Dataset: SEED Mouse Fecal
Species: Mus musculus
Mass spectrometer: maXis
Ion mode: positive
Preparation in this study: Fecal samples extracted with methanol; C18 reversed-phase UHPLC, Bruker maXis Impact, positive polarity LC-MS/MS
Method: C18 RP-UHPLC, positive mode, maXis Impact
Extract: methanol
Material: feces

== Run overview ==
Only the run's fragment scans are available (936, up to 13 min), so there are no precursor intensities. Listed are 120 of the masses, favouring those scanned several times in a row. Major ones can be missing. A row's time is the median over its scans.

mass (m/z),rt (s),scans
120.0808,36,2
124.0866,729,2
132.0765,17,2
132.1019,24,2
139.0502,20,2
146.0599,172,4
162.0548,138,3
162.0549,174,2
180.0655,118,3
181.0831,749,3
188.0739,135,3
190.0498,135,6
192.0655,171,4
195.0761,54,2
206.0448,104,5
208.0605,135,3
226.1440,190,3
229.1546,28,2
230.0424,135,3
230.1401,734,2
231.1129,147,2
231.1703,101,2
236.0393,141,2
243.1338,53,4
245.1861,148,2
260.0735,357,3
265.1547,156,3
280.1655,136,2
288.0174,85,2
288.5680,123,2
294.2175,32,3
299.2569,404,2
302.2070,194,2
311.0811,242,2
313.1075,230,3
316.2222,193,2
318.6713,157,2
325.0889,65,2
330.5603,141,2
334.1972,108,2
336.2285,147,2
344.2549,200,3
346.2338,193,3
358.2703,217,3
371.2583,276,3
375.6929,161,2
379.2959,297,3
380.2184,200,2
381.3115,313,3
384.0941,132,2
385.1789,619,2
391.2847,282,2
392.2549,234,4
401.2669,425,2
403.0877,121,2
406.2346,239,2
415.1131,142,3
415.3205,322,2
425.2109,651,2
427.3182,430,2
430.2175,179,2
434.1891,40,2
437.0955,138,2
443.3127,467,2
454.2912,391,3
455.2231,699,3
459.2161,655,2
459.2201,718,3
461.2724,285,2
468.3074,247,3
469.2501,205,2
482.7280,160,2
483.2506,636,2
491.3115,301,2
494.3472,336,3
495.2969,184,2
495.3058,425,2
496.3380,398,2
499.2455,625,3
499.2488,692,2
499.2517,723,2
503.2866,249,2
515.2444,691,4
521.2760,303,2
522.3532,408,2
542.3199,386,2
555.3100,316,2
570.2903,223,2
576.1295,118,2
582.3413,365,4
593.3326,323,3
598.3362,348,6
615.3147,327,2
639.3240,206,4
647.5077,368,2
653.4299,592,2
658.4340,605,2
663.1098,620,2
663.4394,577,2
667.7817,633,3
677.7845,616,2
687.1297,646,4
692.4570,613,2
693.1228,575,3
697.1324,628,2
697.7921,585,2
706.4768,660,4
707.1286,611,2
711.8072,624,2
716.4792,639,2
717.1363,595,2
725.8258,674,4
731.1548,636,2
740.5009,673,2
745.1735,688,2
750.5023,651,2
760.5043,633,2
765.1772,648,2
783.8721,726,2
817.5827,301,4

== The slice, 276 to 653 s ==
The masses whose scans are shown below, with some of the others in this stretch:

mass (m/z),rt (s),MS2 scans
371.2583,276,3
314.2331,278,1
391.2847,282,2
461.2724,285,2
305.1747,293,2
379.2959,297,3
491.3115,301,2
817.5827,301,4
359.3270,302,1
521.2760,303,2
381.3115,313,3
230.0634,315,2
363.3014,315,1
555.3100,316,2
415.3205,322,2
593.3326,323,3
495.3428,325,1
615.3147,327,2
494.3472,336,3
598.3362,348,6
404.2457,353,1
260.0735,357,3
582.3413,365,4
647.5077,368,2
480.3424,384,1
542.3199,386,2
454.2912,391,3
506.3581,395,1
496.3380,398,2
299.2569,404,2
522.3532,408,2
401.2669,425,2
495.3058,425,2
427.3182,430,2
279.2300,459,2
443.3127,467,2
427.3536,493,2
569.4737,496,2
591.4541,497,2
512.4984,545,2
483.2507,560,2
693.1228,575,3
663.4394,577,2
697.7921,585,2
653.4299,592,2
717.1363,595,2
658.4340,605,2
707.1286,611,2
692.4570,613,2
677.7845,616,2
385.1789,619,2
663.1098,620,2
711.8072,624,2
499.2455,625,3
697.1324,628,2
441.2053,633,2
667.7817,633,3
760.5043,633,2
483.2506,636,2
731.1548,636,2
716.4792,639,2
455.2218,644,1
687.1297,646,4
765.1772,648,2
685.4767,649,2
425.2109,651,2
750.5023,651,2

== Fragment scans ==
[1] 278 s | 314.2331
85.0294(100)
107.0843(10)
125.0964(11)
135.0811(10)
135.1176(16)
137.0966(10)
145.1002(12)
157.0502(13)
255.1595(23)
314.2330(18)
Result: Ion formula C17H32NO4+; adduct and structure open. Confidence 0.99. Class: Fatty Acyls.
Peak assignments:
  85.0294: C4H5O2+
  107.0843: C8H11+
  125.0964: C8H13O+
  135.0811: C9H11O+
  135.1176: C10H15+
  137.0966: C9H13O+
  145.1002: C11H13+
  157.0502: C7H9O4+
  255.1595: C14H23O4+
  314.2330: C17H32NO4+ (precursor)

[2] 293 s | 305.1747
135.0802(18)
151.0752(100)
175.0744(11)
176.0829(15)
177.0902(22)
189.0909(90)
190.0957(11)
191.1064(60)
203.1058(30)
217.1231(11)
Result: Ion formula C18H25O4+; adduct and structure open. Confidence 0.97.
Peak assignments:
  135.0802: C9H11O+
  151.0752: C9H11O2+
  175.0744: C11H11O2+
  176.0829: C11H12O2+•
  177.0902: C11H13O2+
  189.0909: C12H13O2+
  191.1064: C12H15O2+
  203.1058: C13H15O2+
  217.1231: C14H17O2+

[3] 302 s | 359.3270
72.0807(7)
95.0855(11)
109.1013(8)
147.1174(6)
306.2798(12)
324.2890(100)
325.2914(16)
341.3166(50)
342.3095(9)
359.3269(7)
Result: C20H43N2O3+; most likely C20H42N2O3 as [M+H]+. No structure assigned. Confidence 0.93.
Chance of each structure for C20H42N2O3 [M+H]+:
  NCCCCNC(=O)CCCCCCCCC(O)CCCCCCO (in silico), p=0.09
  NCCCCNC(=O)CCCCCCCC(O)CCCCCCCO (in silico), p=0.07
  not listed, p=0.84
Peak assignments:
  72.0807: C4H10N+
  95.0855: C7H11+
  109.1013: C8H13+
  147.1174: C11H15+
  306.2798: C20H36NO+
  324.2890: C20H38NO2+
  341.3166: C20H41N2O2+
  359.3269: C20H43N2O3+ (precursor)

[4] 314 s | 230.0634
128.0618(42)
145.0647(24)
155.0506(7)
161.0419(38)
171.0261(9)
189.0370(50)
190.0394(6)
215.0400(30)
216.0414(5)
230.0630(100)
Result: Ion formula C13H12NOS+; adduct and structure open. Confidence 0.97.
Peak assignments:
  128.0618: C10H8+•
  145.0647: C10H9O+
  161.0419: C10H9S+
  171.0261: C11H7S+
  189.0370: C11H9OS+
  215.0400: C12H9NOS+•
  230.0630: C13H12NOS+ (precursor)

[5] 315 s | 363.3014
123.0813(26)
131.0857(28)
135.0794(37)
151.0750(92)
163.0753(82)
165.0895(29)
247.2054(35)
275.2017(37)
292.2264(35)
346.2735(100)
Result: Ion formula C22H39N2O2+; adduct and structure open. Confidence 0.96.
Peak assignments:
  123.0813: C8H11O+
  131.0857: C10H11+
  135.0794: C9H11O+
  151.0750: C9H11O2+
  163.0753: C10H11O2+
  165.0895: C10H13O2+
  247.2054: C17H27O+
  275.2017: C18H27O2+
  292.2264: C18H30NO2+
  346.2735: C22H36NO2+

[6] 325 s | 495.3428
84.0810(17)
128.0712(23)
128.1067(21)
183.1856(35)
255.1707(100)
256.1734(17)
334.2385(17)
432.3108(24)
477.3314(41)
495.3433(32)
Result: Ion formula probably C27H47N2O6+. Confidence 0.83.
Peak assignments:
  84.0810: C5H10N+
  128.0712: C6H10NO2+
  128.1067: C7H14NO+
  183.1856: C11H23N2+
  255.1707: C13H23N2O3+
  334.2385: C20H32NO3+
  432.3108: C26H42NO4+
  477.3314: C27H45N2O5+

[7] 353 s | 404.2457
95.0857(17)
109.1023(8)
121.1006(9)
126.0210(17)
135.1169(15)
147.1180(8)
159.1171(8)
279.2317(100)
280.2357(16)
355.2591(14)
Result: Ion formula C20H38NO5S+; adduct and structure open. Confidence 0.92. Class: Fatty Acyls.
Peak assignments:
  95.0857: C7H11+
  121.1006: C9H13+
  126.0210: C2H8NO3S+
  135.1169: C10H15+
  159.1171: C12H15+
  279.2317: C18H31O2+

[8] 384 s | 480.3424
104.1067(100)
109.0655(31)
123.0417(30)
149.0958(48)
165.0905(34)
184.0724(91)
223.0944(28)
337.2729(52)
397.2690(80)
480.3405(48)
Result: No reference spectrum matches. No confident formula. By mass alone: 109.0655 C7H9O+, 104.1067 C5H14NO+.

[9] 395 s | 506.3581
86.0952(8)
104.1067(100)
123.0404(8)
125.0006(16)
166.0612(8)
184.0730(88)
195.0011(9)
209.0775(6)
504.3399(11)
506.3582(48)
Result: Likely the lipid LPC O-18:2 (C26H52NO6P, [M+H]+). Confidence 0.90.
Peak assignments:
  86.0952: C5H12N+
  104.1067: C5H14NO+
  125.0006: C2H6O4P+
  184.0730: C5H15NO4P+
  506.3582: C26H53NO6P+ (precursor)

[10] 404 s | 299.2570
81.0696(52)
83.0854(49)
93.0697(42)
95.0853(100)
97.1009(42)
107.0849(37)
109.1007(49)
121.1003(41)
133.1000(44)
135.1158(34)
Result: C18H35O3+; most likely C18H34O3 as [M+H]+. No structure assigned. Confidence 0.78.
Chance of each structure for C18H34O3 [M+H]+:
  FA 18:1+1O, CCCCCCCCC1OC1CCCCCCCC(=O)O, p=0.15
  10-Oxooctadecanoic acid, CCCCCCCCC(=O)CCCCCCCCC(=O)O, p=0.05
  12-Oxooctadecanoic acid, CCCCCCC(=O)CCCCCCCCCCC(=O)O, p=0.04
  not listed, p=0.76
Peak assignments:
  81.0696: C6H9+
  83.0854: C6H11+
  93.0697: C7H9+
  95.0853: C7H11+
  97.1009: C7H13+
  107.0849: C8H11+
  109.1007: C8H13+
  121.1003: C9H13+
  133.1000: C10H13+
  135.1158: C10H15+

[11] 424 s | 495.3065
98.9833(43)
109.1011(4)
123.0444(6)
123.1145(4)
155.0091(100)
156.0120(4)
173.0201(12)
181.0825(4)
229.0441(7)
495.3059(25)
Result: C24H48O8P+; most likely C24H47O8P as [M+H]+. No structure assigned. Confidence 0.95. Class: Glycerophospholipids.
Peak assignments:
  98.9833: H4O4P+
  109.1011: C8H13+
  123.0444: C7H7O2+
  155.0091: C3H8O5P+
  173.0201: C3H10O6P+

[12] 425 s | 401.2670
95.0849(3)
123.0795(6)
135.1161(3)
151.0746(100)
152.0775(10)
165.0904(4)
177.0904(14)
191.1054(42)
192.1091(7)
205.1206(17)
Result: Tentatively 11'-carboxy-gamma-tocotrienol, CC(=CCCC1(C)CCc2cc(O)c(C)c(C)c2O1)CCC=C(C)CCC(=O)O (C25H36O4, [M+H]+). Confidence 0.57. Class: Prenol lipids.
Chance of each structure for C25H36O4 [M+H]+:
  11'-carboxy-gamma-tocotrienol, CC(=CCCC1(C)CCc2cc(O)c(C)c(C)c2O1)CCC=C(C)CCC(=O)O, p=0.57
  not listed, p=0.43
Peak assignments:
  123.0795: C8H11O+
  151.0746: C9H11O2+
  165.0904: C10H13O2+
  177.0904: C11H13O2+
  191.1054: C12H15O2+
  205.1206: C13H17O2+

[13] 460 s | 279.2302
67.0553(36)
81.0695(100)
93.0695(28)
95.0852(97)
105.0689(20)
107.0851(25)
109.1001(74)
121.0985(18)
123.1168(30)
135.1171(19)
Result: Likely the lipid FA 18:3 (C18H30O2, [M+H]+). Confidence 0.81.
Peak assignments:
  67.0553: C5H7+
  81.0695: C6H9+
  93.0695: C7H9+
  95.0852: C7H11+
  105.0689: C8H9+
  107.0851: C8H11+
  109.1001: C8H13+
  123.1168: C9H15+
  135.1171: C10H15+

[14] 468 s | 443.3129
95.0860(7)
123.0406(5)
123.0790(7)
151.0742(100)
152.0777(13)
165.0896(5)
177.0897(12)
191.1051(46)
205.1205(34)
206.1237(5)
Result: Tentatively CC(=CCCC1(C)CCc2c(C)c(O)cc(C)c2O1)CCC=C(C)CCCC(C)C(=O)O or a related isomer (C28H42O4, [M+H]+). Confidence 0.52. Class: Prenol lipids.
Chance of each structure for C28H42O4 [M+H]+:
  CC(=CCCC1(C)CCc2c(C)c(O)cc(C)c2O1)CCC=C(C)CCCC(C)C(=O)O, p=0.08
  COc1cc(C)c2c(c1)CCC(C)(CCC=C(C)CCC=C(C)CCCC(C)C(=O)O)O2, p=0.08
  CC(=CCCC1(C)CCc2cc(O)c(C)c(C)c2O1)CCC=C(C)CCCC(C)C(=O)O (in silico), p=0.07
  COC(=O)C(C)CCCC(C)=CCCC(C)=CCCC1(C)CCc2cc(O)cc(C)c2O1, p=0.04
  not listed, p=0.73
Peak assignments:
  95.0860: C7H11+
  123.0790: C8H11O+
  151.0742: C9H11O2+
  165.0896: C10H13O2+
  177.0897: C11H13O2+
  191.1051: C12H15O2+
  205.1205: C13H17O2+

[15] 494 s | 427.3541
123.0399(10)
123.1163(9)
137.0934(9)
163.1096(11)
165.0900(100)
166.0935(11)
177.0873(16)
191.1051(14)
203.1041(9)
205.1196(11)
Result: C29H47O2+; most likely C29H46O2 as [M+H]+. No structure assigned. A better scan would help confirm this. Confidence 0.72.
Chance of each structure for C29H46O2 [M+H]+:
  CC(C)=CCCC(C)=CCCC(C)CCCC1(C)CCc2c(C)c(O)c(C)c(C)c2O1, p=0.10
  Cc1c(C)c2c(c(C)c1O)CCC(C)(CCCC(C)CC=CC(C)C=CCC(C)C)O2, p=0.03
  not listed, p=0.87
Peak assignments:
  123.1163: C9H15+
  165.0900: C10H13O2+
  191.1051: C12H15O2+

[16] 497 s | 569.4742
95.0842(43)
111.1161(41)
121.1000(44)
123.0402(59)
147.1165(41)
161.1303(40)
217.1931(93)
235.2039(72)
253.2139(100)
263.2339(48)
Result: Ion formula probably C34H65O6+. Another ion of the same compound would help confirm this. Confidence 0.52.
Peak assignments:
  95.0842: C7H11+
  111.1161: C8H15+
  121.1000: C9H13+
  147.1165: C11H15+
  217.1931: C16H25+
  235.2039: C16H27O+

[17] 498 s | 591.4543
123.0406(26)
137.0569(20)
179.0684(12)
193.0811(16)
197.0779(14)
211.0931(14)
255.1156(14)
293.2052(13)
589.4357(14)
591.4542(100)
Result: Ion formula probably C34H64NaO6+. A better scan would help confirm this. Confidence 0.73.
Chance of each structure for C34H64O6 [M+Na]+:
  4,7-di(nonanoyloxy)heptyl nonanoate, CCCCCCCCC(=O)OCCCC(CCCOC(=O)CCCCCCCC)OC(=O)CCCCCCCC, p=0.10
  not listed, p=0.90
Peak assignments:
  123.0406: C5H8NaO2+
  137.0569: C6H10NaO2+
  179.0684: C8H12NaO3+
  197.0779: C8H14NaO4+
  211.0931: C9H16NaO4+
  591.4542: C34H64NaO6+ (precursor)

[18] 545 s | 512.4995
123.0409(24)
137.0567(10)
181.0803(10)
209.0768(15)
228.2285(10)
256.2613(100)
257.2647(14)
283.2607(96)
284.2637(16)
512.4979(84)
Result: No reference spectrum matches. Formula candidates: C32H66NO3+, score 0.12.

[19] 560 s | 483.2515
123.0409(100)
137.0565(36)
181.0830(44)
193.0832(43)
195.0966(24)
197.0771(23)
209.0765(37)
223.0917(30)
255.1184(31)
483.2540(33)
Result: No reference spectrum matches. No confident formula.

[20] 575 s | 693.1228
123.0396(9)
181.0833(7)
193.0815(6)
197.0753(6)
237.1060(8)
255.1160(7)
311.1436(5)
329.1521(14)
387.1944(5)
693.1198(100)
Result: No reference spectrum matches. No confident formula.

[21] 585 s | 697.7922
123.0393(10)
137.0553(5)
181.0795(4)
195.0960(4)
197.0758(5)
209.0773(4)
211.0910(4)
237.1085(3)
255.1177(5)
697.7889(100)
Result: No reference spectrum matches. No confident formula.

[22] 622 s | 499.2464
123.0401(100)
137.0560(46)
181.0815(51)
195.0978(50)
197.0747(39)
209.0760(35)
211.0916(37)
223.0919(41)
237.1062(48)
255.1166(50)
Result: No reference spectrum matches. Formula candidates: C24H39N2O7S+, score 0.10.

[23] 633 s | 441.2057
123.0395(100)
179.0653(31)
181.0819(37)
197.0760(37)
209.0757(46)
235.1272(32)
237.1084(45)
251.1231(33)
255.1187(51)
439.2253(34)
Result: Ion formula probably C20H34NaO9+. A better scan would help confirm this. Some main peaks are unassigned, so the spectrum may be mixed.

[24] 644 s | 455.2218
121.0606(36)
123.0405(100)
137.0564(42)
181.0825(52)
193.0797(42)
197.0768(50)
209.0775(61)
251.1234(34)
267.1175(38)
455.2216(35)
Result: Ion formula probably C21H36NaO9+. A better scan would help confirm this. Confidence 0.65.
Peak assignments:
  123.0405: C5H8NaO2+
  137.0564: C6H10NaO2+
  181.0825: C8H14NaO3+
  197.0768: C8H14NaO4+
  209.0775: C9H14NaO4+
  251.1234: C12H20NaO4+
  455.2216: C21H36NaO9+ (precursor)

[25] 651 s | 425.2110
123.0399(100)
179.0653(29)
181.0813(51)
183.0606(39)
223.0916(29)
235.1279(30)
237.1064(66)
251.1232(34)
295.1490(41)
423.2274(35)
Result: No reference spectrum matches. No confident formula.

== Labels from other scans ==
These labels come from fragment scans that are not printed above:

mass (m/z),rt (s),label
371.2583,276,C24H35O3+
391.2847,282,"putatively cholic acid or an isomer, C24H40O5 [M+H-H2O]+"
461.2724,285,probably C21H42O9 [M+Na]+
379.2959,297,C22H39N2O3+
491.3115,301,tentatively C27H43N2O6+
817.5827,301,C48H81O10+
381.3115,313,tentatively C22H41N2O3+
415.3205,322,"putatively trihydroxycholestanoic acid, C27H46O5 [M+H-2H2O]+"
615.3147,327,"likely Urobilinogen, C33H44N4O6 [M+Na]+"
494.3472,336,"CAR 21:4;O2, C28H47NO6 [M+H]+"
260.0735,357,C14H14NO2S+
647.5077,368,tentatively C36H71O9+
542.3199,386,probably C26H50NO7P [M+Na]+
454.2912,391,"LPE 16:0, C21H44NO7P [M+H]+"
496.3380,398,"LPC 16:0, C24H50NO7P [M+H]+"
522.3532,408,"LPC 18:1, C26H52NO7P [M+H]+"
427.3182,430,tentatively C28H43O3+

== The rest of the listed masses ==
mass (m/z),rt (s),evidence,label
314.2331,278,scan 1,C17H32NO4+
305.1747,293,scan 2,C18H25O4+
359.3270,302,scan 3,probably C20H42N2O3 [M+H]+
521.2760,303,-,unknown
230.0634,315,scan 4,C13H12NOS+
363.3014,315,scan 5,C22H39N2O2+
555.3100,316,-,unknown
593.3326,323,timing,probably [M+H]+ of the molecule that gives 615.3147 (likely Urobilinogen)
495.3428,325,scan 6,tentatively C27H47N2O6+
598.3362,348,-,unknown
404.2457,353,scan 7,C20H38NO5S+
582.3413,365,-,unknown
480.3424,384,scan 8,unknown
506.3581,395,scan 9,"likely LPC O-18:2, C26H52NO6P [M+H]+"
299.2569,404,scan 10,probably C18H34O3 [M+H]+
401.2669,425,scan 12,"tentatively 11'-carboxy-gamma-tocotrienol, C25H36O4 [M+H]+"
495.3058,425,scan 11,probably C24H47O8P [M+H]+
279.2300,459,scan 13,"likely FA 18:3, C18H30O2 [M+H]+"
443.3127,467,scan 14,"tentatively CC(=CCCC1(C)CCc2c(C)c(O)cc(C)c2O1)CCC=C(C)CCCC(C)C(=O)O or an isomer, C28H42O4 [M+H]+"
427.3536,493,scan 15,probably C29H46O2 [M+H]+
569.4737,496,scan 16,tentatively C34H65O6+
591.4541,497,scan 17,tentatively C34H64NaO6+
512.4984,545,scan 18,unknown
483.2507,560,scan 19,unknown
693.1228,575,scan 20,unknown
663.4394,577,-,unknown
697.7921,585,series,"likely a PEG-type polymer or detergent, one of a series with steps of C2H4O"
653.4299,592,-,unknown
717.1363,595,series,"likely a PEG-type polymer or detergent, one of a series with steps of C2H4O"
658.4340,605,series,"likely a PEG-type polymer or detergent, one of a series with steps of C2H4O"
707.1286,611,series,"likely a PEG-type polymer or detergent, one of a series with steps of C2H4O"
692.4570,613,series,"likely a PEG-type polymer or detergent, one of a series with steps of C2H4O"
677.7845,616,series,"likely a PEG-type polymer or detergent, one of a series with steps of C2H4O"
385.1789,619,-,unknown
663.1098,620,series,"likely a PEG-type polymer or detergent, one of a series with steps of C2H4O"
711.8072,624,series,"likely a PEG-type polymer or detergent, one of a series with steps of C2H4O"
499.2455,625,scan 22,unknown
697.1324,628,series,"likely a PEG-type polymer or detergent, one of a series with steps of C2H4O"
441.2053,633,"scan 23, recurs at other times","tentatively C20H34NaO9+ (the spectrum may be mixed) (perhaps background, or a peak's tail)"
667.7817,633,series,"likely a PEG-type polymer or detergent, one of a series with steps of C2H4O"
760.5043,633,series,"likely a PEG-type polymer or detergent, one of a series with steps of C2H4O"
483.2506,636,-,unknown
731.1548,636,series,"likely a PEG-type polymer or detergent, one of a series with steps of C2H4O"
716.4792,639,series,"likely a PEG-type polymer or detergent, one of a series with steps of C2H4O"
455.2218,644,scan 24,tentatively C21H36NaO9+
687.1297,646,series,"likely a PEG-type polymer or detergent, one of a series with steps of C2H4O"
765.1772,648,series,"likely a PEG-type polymer or detergent, one of a series with steps of C2H4O"
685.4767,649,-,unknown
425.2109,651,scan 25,unknown
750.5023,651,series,"likely a PEG-type polymer or detergent, one of a series with steps of C2H4O"

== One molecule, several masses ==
- At 327 s, 2 masses probably come from one molecule, likely Urobilinogen (C33H44N4O6): 615.3147 [M+Na]+ and 593.3326 [M+H]+.